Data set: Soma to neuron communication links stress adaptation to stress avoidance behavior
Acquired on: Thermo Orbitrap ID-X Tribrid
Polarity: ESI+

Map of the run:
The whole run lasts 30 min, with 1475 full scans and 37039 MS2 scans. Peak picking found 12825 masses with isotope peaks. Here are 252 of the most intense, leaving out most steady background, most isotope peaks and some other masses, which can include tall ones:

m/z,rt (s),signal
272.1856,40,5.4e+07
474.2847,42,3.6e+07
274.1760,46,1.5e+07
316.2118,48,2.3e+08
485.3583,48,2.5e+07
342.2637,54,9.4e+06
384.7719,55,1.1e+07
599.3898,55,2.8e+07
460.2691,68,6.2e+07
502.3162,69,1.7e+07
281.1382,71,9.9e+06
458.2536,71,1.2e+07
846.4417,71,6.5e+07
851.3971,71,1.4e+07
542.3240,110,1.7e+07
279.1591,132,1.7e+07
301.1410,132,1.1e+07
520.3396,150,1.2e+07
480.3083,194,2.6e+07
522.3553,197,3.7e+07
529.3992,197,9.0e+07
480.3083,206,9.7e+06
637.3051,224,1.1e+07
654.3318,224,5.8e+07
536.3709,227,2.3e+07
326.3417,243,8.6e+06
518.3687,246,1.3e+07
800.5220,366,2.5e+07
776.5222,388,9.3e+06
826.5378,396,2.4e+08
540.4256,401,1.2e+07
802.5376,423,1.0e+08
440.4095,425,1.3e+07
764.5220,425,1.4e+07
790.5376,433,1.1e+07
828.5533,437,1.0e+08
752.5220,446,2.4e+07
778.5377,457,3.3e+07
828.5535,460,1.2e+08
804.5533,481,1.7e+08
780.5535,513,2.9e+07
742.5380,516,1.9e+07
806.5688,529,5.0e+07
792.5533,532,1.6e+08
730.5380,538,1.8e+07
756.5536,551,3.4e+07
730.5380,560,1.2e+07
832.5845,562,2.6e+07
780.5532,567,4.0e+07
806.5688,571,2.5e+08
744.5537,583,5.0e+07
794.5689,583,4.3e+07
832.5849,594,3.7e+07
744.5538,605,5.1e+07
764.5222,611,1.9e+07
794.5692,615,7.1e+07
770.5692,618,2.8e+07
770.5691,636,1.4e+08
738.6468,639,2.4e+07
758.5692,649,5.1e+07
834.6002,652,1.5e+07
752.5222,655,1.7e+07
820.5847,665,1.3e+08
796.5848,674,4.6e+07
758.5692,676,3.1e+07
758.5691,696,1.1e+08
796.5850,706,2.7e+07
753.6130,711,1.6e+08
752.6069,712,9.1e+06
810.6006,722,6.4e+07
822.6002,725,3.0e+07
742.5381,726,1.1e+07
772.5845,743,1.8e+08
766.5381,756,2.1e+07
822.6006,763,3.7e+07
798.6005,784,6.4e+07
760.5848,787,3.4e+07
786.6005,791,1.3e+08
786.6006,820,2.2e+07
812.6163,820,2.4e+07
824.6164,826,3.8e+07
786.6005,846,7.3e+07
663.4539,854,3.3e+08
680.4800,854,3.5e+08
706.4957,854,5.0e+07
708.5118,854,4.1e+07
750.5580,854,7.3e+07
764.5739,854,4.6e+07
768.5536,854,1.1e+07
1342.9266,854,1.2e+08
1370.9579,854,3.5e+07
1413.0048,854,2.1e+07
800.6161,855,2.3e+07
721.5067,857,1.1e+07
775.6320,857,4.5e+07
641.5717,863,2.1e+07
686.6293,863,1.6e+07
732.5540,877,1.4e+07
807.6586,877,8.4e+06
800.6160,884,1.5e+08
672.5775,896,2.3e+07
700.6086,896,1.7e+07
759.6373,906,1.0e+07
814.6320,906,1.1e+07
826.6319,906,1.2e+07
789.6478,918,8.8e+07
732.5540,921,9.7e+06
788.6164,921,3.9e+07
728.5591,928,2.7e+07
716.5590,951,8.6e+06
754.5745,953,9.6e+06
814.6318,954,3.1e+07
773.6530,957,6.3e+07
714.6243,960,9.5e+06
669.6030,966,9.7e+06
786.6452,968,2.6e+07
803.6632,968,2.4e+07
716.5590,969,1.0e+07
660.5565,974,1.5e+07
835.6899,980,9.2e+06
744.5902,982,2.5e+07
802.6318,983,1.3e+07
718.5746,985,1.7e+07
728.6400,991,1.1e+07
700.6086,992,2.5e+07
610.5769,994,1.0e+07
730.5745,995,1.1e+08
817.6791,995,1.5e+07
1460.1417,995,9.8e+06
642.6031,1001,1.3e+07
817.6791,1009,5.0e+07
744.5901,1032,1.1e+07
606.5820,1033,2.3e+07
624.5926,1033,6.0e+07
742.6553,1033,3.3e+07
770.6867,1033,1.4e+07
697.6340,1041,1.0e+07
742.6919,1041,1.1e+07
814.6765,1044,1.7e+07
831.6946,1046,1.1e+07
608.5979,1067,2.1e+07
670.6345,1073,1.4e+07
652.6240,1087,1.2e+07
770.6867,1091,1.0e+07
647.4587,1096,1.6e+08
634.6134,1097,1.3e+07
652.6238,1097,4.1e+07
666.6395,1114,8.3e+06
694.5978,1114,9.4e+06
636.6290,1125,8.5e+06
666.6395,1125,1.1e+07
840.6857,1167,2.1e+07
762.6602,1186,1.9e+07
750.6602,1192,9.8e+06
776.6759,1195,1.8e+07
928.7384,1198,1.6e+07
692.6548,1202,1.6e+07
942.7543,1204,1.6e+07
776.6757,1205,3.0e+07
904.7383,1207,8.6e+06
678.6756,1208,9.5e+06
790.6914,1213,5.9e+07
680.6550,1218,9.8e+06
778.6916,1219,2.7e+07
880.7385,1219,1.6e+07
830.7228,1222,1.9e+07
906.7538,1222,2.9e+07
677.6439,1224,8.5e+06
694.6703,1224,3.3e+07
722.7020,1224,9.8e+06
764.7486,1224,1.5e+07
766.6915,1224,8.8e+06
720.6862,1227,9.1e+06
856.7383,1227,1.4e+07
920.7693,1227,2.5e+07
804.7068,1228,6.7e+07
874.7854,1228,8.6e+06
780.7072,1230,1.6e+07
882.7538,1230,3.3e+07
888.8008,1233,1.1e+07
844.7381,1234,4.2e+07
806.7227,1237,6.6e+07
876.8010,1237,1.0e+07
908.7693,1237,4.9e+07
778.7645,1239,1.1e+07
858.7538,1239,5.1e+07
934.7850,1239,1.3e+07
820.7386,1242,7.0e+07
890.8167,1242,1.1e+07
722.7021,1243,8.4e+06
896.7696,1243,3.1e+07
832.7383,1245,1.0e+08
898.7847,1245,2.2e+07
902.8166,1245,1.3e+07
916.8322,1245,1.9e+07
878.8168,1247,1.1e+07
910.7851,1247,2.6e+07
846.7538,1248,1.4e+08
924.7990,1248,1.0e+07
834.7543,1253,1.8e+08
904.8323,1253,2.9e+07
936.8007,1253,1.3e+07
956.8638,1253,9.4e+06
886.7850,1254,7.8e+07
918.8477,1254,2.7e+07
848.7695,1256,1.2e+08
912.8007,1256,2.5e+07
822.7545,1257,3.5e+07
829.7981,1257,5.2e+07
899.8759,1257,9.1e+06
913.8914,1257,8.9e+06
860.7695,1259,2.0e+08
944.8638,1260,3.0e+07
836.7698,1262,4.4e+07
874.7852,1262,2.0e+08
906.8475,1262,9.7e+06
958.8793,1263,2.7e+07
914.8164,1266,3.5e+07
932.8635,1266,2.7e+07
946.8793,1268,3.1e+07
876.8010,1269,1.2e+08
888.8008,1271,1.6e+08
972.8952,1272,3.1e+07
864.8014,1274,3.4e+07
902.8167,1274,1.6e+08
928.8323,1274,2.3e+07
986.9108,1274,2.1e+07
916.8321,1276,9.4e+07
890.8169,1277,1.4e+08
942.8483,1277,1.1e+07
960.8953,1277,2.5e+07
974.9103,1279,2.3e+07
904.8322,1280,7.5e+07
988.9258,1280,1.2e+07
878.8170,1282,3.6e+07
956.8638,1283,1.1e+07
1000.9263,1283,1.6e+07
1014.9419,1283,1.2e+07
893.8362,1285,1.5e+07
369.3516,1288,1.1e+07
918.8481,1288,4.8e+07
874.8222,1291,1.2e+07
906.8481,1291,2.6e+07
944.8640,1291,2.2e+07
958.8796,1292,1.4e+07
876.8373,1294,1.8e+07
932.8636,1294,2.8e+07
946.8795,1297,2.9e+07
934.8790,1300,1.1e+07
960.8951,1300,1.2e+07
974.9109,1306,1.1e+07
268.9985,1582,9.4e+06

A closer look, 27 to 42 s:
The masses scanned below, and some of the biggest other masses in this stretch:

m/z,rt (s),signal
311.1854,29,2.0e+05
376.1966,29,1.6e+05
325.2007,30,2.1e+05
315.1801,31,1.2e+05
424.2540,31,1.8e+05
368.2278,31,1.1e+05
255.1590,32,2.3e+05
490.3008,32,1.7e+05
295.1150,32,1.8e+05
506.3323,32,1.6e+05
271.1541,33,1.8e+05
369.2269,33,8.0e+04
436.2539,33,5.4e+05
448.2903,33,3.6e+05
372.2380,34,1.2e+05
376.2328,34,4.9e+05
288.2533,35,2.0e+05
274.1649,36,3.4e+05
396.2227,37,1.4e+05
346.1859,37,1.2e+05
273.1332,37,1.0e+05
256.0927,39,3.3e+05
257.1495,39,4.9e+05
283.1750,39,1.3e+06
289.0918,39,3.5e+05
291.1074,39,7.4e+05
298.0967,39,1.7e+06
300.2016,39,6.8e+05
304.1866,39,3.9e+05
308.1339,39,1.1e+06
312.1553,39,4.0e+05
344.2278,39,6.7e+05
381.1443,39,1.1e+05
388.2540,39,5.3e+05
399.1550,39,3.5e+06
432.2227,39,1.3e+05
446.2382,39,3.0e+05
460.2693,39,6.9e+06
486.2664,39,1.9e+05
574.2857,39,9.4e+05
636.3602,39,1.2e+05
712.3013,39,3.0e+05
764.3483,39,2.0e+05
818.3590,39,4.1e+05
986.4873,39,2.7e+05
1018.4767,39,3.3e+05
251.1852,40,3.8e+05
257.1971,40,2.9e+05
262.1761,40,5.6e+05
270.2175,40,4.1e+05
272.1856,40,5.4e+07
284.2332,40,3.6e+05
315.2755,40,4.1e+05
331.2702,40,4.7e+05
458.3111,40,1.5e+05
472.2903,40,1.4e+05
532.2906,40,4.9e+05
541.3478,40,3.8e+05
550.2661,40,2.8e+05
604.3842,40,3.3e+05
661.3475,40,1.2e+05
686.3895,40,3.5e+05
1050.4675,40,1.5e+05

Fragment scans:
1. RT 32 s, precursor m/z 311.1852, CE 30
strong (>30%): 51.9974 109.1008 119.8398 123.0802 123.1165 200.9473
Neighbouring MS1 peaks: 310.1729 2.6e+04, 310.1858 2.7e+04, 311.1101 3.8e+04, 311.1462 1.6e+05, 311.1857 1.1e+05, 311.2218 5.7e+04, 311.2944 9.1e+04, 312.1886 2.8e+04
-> Ion formula probably C17H27O5+. A better scan would help confirm this. The spectrum may be mixed.
Peak assignments: 109.1008 C8H13+; 123.0802 C8H11O+ (loss of C9H16O4); 123.1165 C9H15+ (loss of C8H12O5)

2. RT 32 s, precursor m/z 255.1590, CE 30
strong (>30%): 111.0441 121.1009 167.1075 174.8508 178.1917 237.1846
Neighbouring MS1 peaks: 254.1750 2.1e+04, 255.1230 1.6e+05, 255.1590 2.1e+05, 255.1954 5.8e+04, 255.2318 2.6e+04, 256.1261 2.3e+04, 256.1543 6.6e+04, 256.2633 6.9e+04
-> Ion formula probably C14H23O4+. A better scan would help confirm this. The spectrum may be mixed.

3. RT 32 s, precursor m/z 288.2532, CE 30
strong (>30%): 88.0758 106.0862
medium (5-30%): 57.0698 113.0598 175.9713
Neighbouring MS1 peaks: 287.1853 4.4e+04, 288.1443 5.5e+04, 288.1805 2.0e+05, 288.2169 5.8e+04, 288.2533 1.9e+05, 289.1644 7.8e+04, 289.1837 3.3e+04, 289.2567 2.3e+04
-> Ion C16H34NO3+, likely [M+H]+ of C16H33NO3; structure open. The spectrum may be mixed.
Peak assignments: 57.0698 C4H9+; 88.0758 C4H10NO+; 106.0862 C4H12NO2+ (loss of C12H22O); 113.0598 C6H9O2+
Ranked candidates for C16H33NO3 [M+H]+: Lauryl diethanolamide, CCCCCCCCCCCC(=O)N(CCO)CCO 32%; none of these 68%

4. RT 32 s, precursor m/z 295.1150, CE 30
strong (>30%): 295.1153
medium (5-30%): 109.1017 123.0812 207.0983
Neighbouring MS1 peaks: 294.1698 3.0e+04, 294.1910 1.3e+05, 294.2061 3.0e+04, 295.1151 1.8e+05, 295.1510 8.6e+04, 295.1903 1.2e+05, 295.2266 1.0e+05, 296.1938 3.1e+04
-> Ion C13H20NaO6+, likely [M+Na]+ of C13H20O6; structure open. This ion alone may not settle the call. The spectrum may be mixed.
Peak assignments: 109.1017 C8H13+ (loss of C5H7NaO6); 123.0812 C8H11O+ (loss of C5H9NaO5); 207.0983 C10H16NaO3+ (loss of C3H4O3); 295.1153 precursor

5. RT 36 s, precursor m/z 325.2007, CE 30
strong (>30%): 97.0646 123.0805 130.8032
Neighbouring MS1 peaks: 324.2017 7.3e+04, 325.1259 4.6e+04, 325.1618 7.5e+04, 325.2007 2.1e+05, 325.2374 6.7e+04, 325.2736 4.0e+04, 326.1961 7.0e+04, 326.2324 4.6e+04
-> Ion formula C18H29O5+; adduct and structure open. A better scan would help confirm this. The spectrum may be mixed.
Peak assignments: 97.0646 C6H9O+; 123.0805 C8H11O+

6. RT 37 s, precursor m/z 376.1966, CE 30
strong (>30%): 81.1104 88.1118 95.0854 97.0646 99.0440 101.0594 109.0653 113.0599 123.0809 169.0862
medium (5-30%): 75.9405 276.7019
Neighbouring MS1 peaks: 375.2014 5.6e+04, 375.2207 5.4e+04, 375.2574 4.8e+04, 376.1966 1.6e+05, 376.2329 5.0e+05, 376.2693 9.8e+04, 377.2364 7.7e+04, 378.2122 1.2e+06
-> Ion formula probably C17H30NO8+. The spectrum may be mixed.
Peak assignments: 95.0854 C7H11+; 97.0646 C6H9O+; 99.0440 C5H7O2+; 101.0594 C5H9O2+; 109.0653 C7H9O+; 113.0599 C6H9O2+; 123.0809 C8H11O+; 169.0862 C9H13O3+

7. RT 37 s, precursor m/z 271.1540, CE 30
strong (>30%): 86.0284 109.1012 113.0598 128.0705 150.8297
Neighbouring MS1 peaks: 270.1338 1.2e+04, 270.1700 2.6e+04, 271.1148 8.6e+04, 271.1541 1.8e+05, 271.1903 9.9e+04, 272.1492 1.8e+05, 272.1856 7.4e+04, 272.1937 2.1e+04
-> Ion formula C14H23O5+; adduct and structure open. This ion alone may not settle the call. Much of the strong signal is not assigned to this ion. The spectrum may be mixed.

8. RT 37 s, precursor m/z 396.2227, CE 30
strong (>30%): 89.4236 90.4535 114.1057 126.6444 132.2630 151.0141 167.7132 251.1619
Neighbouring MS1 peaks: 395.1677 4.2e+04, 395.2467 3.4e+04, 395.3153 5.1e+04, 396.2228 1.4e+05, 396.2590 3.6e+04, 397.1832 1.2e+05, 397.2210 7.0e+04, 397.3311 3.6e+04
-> Ion formula probably C17H34NO9+. This ion alone may not settle the call. Much of the strong signal is not assigned to this ion.

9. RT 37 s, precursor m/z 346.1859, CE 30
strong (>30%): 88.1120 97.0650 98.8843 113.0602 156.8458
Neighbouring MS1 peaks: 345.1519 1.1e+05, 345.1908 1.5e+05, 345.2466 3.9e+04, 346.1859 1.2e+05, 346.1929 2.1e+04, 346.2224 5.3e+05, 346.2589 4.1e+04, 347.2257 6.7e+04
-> Ion formula probably C16H28NO7+. A better scan would help confirm this. The spectrum may be mixed.
Peak assignments: 88.1120 C5H14N+; 97.0650 C6H9O+; 113.0602 C6H9O2+

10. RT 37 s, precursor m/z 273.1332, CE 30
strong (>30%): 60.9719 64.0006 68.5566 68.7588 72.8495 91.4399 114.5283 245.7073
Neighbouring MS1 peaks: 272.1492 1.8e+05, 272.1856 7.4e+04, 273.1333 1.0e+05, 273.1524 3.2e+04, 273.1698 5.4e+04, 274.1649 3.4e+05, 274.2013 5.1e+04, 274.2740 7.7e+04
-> Ion formula probably C13H21O6+. This ion alone may not settle the call. Much of the strong signal is not assigned to this ion.

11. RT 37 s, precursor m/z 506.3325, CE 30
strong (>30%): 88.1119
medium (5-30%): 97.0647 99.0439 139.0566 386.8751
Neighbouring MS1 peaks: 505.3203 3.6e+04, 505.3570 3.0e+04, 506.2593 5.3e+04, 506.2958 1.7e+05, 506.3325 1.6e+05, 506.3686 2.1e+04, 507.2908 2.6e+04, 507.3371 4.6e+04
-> Tentative formulas, best first: C25H48NO9+ 0.73. Assuming C25H48NO9+: fragments: 99.0439 C5H7O2+, 97.0647 C6H9O+. The spectrum may be mixed.

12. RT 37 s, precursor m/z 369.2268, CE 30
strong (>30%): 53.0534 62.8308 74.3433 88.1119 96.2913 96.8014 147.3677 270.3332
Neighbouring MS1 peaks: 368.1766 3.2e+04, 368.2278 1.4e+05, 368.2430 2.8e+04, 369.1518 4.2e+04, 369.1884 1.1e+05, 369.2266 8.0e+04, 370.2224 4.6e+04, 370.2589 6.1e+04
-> Ion formula probably C20H33O6+. This ion alone may not settle the call. Much of the strong signal is not assigned to this ion. The spectrum may be mixed.

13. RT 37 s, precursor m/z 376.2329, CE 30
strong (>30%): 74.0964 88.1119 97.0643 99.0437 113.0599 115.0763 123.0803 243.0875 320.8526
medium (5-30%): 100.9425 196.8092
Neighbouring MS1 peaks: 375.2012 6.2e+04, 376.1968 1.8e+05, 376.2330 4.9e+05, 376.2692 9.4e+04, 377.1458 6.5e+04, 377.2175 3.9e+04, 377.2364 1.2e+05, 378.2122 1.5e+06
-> Ion formula probably C18H34NO7+.
Peak assignments: 74.0964 C4H12N+; 88.1119 C5H14N+; 97.0643 C6H9O+; 99.0437 C5H7O2+; 113.0599 C6H9O2+; 123.0803 C8H11O+

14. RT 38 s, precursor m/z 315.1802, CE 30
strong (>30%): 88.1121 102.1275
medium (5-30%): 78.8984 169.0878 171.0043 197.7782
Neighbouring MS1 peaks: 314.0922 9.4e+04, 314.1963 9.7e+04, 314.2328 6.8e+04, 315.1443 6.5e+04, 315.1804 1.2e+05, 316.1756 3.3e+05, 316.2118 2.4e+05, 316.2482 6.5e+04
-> Ion formula probably C16H27O6+. This ion alone may not settle the call. Much of the strong signal is not assigned to this ion. The spectrum may be mixed.

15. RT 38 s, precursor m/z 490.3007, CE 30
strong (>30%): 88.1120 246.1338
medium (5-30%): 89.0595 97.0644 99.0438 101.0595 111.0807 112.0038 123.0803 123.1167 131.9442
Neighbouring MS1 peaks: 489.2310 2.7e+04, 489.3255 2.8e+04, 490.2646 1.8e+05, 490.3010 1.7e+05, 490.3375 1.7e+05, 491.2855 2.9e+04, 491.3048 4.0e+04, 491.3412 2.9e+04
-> Tentative formulas, best first: C24H44NO9+ 0.90. Assuming C24H44NO9+: fragment formulas: 246.1338 C11H20NO5+, 123.1167 C9H15+, 123.0803 C8H11O+, 111.0807 C7H11O+, 101.0595 C5H9O2+, 99.0438 C5H7O2+, 97.0644 C6H9O+, 89.0595 C4H9O2+. The spectrum may be mixed.

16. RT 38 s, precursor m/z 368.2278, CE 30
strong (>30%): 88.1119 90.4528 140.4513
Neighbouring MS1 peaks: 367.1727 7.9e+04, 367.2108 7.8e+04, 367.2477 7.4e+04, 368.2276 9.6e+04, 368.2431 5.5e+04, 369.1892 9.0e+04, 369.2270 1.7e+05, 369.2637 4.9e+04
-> Ion formula C16H34NO8+; adduct and structure open. This ion alone may not settle the call. Much of the strong signal is not assigned to this ion. The spectrum may be mixed.

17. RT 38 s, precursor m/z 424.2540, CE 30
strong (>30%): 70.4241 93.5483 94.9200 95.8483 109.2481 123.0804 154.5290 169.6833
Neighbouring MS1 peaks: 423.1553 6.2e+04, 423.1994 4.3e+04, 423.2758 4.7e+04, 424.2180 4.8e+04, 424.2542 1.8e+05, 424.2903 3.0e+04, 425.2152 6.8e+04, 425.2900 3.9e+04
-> Ion formula probably C19H38NO9+. This ion alone may not settle the call. Much of the strong signal is not assigned to this ion.

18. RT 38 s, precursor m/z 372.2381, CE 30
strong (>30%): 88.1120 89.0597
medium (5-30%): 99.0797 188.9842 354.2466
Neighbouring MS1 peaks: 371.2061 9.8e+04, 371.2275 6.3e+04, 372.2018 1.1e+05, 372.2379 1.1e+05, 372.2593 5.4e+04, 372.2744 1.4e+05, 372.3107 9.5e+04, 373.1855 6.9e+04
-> Ion formula probably C19H34NO6+. This ion alone may not settle the call. The spectrum may be mixed.
Peak assignments: 88.1120 C5H14N+; 89.0597 C4H9O2+; 99.0797 C6H11O+

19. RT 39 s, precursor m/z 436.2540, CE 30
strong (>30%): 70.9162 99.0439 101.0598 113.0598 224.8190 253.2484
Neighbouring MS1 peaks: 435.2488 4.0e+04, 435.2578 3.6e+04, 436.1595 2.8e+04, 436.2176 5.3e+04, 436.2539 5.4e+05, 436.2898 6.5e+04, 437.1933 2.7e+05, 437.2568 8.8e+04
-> Ion formula probably C20H38NO9+. A better scan would help confirm this.
Peak assignments: 99.0439 C5H7O2+; 101.0598 C5H9O2+; 113.0598 C6H9O2+

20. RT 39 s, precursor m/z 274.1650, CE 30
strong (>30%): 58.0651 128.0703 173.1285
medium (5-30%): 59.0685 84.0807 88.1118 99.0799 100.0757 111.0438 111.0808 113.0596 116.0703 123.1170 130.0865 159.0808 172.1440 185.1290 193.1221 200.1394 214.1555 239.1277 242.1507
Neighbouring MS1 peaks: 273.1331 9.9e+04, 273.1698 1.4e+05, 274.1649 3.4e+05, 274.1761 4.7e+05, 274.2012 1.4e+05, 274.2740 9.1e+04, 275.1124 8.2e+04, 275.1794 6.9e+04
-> Ion formula C13H24NO5+; adduct and structure open. A better scan would help confirm this. The spectrum may be mixed.
Peak assignments: 99.0799 C6H11O+ (loss of C7H13NO4); 111.0438 C6H7O2+ (loss of C7H17NO3); 111.0808 C7H11O+ (loss of C6H13NO4); 113.0596 C6H9O2+ (loss of C7H15NO3); 123.1170 C9H15+ (loss of C4H9NO5); 159.0808 C11H11O+; 193.1221 C12H17O2+; 239.1277 C13H19O4+ (loss of H2O + NH3)

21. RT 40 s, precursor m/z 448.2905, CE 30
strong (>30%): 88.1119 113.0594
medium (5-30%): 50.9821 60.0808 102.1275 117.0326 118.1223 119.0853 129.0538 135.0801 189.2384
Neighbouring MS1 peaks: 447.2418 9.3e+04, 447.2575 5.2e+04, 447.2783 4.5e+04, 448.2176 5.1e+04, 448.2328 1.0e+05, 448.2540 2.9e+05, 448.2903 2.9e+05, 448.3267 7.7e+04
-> Tentative formulas, best first: C22H42NO8+ 0.89. Assuming C22H42NO8+: peaks explained: 135.0801 C9H11O+, 129.0538 C6H9O3+, 119.0853 C9H11+, 117.0326 C8H5O+, 113.0594 C6H9O2+. The spectrum may be mixed.

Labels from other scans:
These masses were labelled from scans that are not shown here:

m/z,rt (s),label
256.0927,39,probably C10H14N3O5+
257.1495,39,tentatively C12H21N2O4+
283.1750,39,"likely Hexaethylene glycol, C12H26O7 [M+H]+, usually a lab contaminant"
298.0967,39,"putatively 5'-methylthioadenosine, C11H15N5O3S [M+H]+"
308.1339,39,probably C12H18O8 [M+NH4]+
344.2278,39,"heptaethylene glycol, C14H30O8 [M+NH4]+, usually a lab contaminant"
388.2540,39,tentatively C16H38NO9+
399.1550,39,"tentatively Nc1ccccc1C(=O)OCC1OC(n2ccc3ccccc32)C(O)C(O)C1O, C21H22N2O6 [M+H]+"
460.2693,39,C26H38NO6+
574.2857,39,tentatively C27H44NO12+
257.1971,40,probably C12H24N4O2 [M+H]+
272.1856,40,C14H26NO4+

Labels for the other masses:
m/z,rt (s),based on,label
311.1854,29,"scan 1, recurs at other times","tentatively C17H27O5+ (the spectrum may be mixed) (perhaps background, or a peak's tail)"
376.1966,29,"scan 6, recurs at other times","tentatively C17H30NO8+ (the spectrum may be mixed) (perhaps background, or a peak's tail)"
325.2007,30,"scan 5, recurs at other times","probably C18H29O5+ (the spectrum may be mixed) (perhaps background, or a peak's tail)"
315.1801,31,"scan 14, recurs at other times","tentatively C16H27O6+ (the spectrum may be mixed) (perhaps background, or a peak's tail)"
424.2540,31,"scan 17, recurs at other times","tentatively C19H38NO9+ (the spectrum may be mixed) (perhaps background, or a peak's tail)"
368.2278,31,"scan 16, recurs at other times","probably C16H34NO8+ (the spectrum may be mixed) (perhaps background, or a peak's tail)"
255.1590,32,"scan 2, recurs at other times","tentatively C14H23O4+ (the spectrum may be mixed) (perhaps background, or a peak's tail)"
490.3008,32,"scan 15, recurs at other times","not assigned (perhaps background, or a peak's tail)"
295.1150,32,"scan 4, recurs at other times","probably C13H20O6 [M+Na]+ (the spectrum may be mixed) (perhaps background, or a peak's tail)"
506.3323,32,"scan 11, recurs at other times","not assigned (perhaps background, or a peak's tail)"
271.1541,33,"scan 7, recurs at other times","probably C14H23O5+ (the spectrum may be mixed) (perhaps background, or a peak's tail)"
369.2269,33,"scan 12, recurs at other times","tentatively C20H33O6+ (the spectrum may be mixed) (perhaps background, or a peak's tail)"
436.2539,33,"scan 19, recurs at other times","tentatively C20H38NO9+ (perhaps background, or a peak's tail)"
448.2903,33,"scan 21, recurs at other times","not assigned (perhaps background, or a peak's tail)"
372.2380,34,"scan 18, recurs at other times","tentatively C19H34NO6+ (the spectrum may be mixed) (perhaps background, or a peak's tail)"
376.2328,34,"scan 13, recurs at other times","tentatively C18H34NO7+ (perhaps background, or a peak's tail)"
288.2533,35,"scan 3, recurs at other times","probably C16H33NO3 [M+H]+ (the spectrum may be mixed) (perhaps background, or a peak's tail)"
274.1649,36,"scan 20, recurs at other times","probably C13H24NO5+ (the spectrum may be mixed) (perhaps background, or a peak's tail)"
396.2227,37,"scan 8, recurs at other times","tentatively C17H34NO9+ (the spectrum may be mixed) (perhaps background, or a peak's tail)"
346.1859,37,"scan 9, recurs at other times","tentatively C16H28NO7+ (the spectrum may be mixed) (perhaps background, or a peak's tail)"
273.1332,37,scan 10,tentatively C13H21O6+ (the spectrum may be mixed)
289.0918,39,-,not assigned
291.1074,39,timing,probably [M+H]+ of the molecule that gives 308.1339 (C12H18O8)
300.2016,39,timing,"probably [M+NH4]+ of the molecule that gives 283.1750 (likely Hexaethylene glycol), usually a lab contaminant"
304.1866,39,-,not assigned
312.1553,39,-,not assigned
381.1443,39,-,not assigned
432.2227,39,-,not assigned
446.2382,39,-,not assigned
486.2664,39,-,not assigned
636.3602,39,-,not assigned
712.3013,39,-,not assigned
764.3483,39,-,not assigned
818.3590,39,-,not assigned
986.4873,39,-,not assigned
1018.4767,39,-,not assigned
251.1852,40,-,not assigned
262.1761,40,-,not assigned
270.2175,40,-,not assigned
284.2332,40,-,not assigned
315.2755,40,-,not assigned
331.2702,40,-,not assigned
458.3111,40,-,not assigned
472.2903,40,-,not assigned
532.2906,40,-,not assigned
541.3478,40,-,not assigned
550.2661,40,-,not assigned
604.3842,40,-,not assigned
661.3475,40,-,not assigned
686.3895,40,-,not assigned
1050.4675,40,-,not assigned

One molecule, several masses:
- At 39 s, 2 masses probably come from one molecule, likely Hexaethylene glycol (C12H26O7), usually a lab contaminant: 283.1750 [M+H]+ and 300.2016 [M+NH4]+.
- At 39 s, 2 masses probably come from one molecule, C12H18O8: 308.1339 [M+NH4]+ and 291.1074 [M+H]+.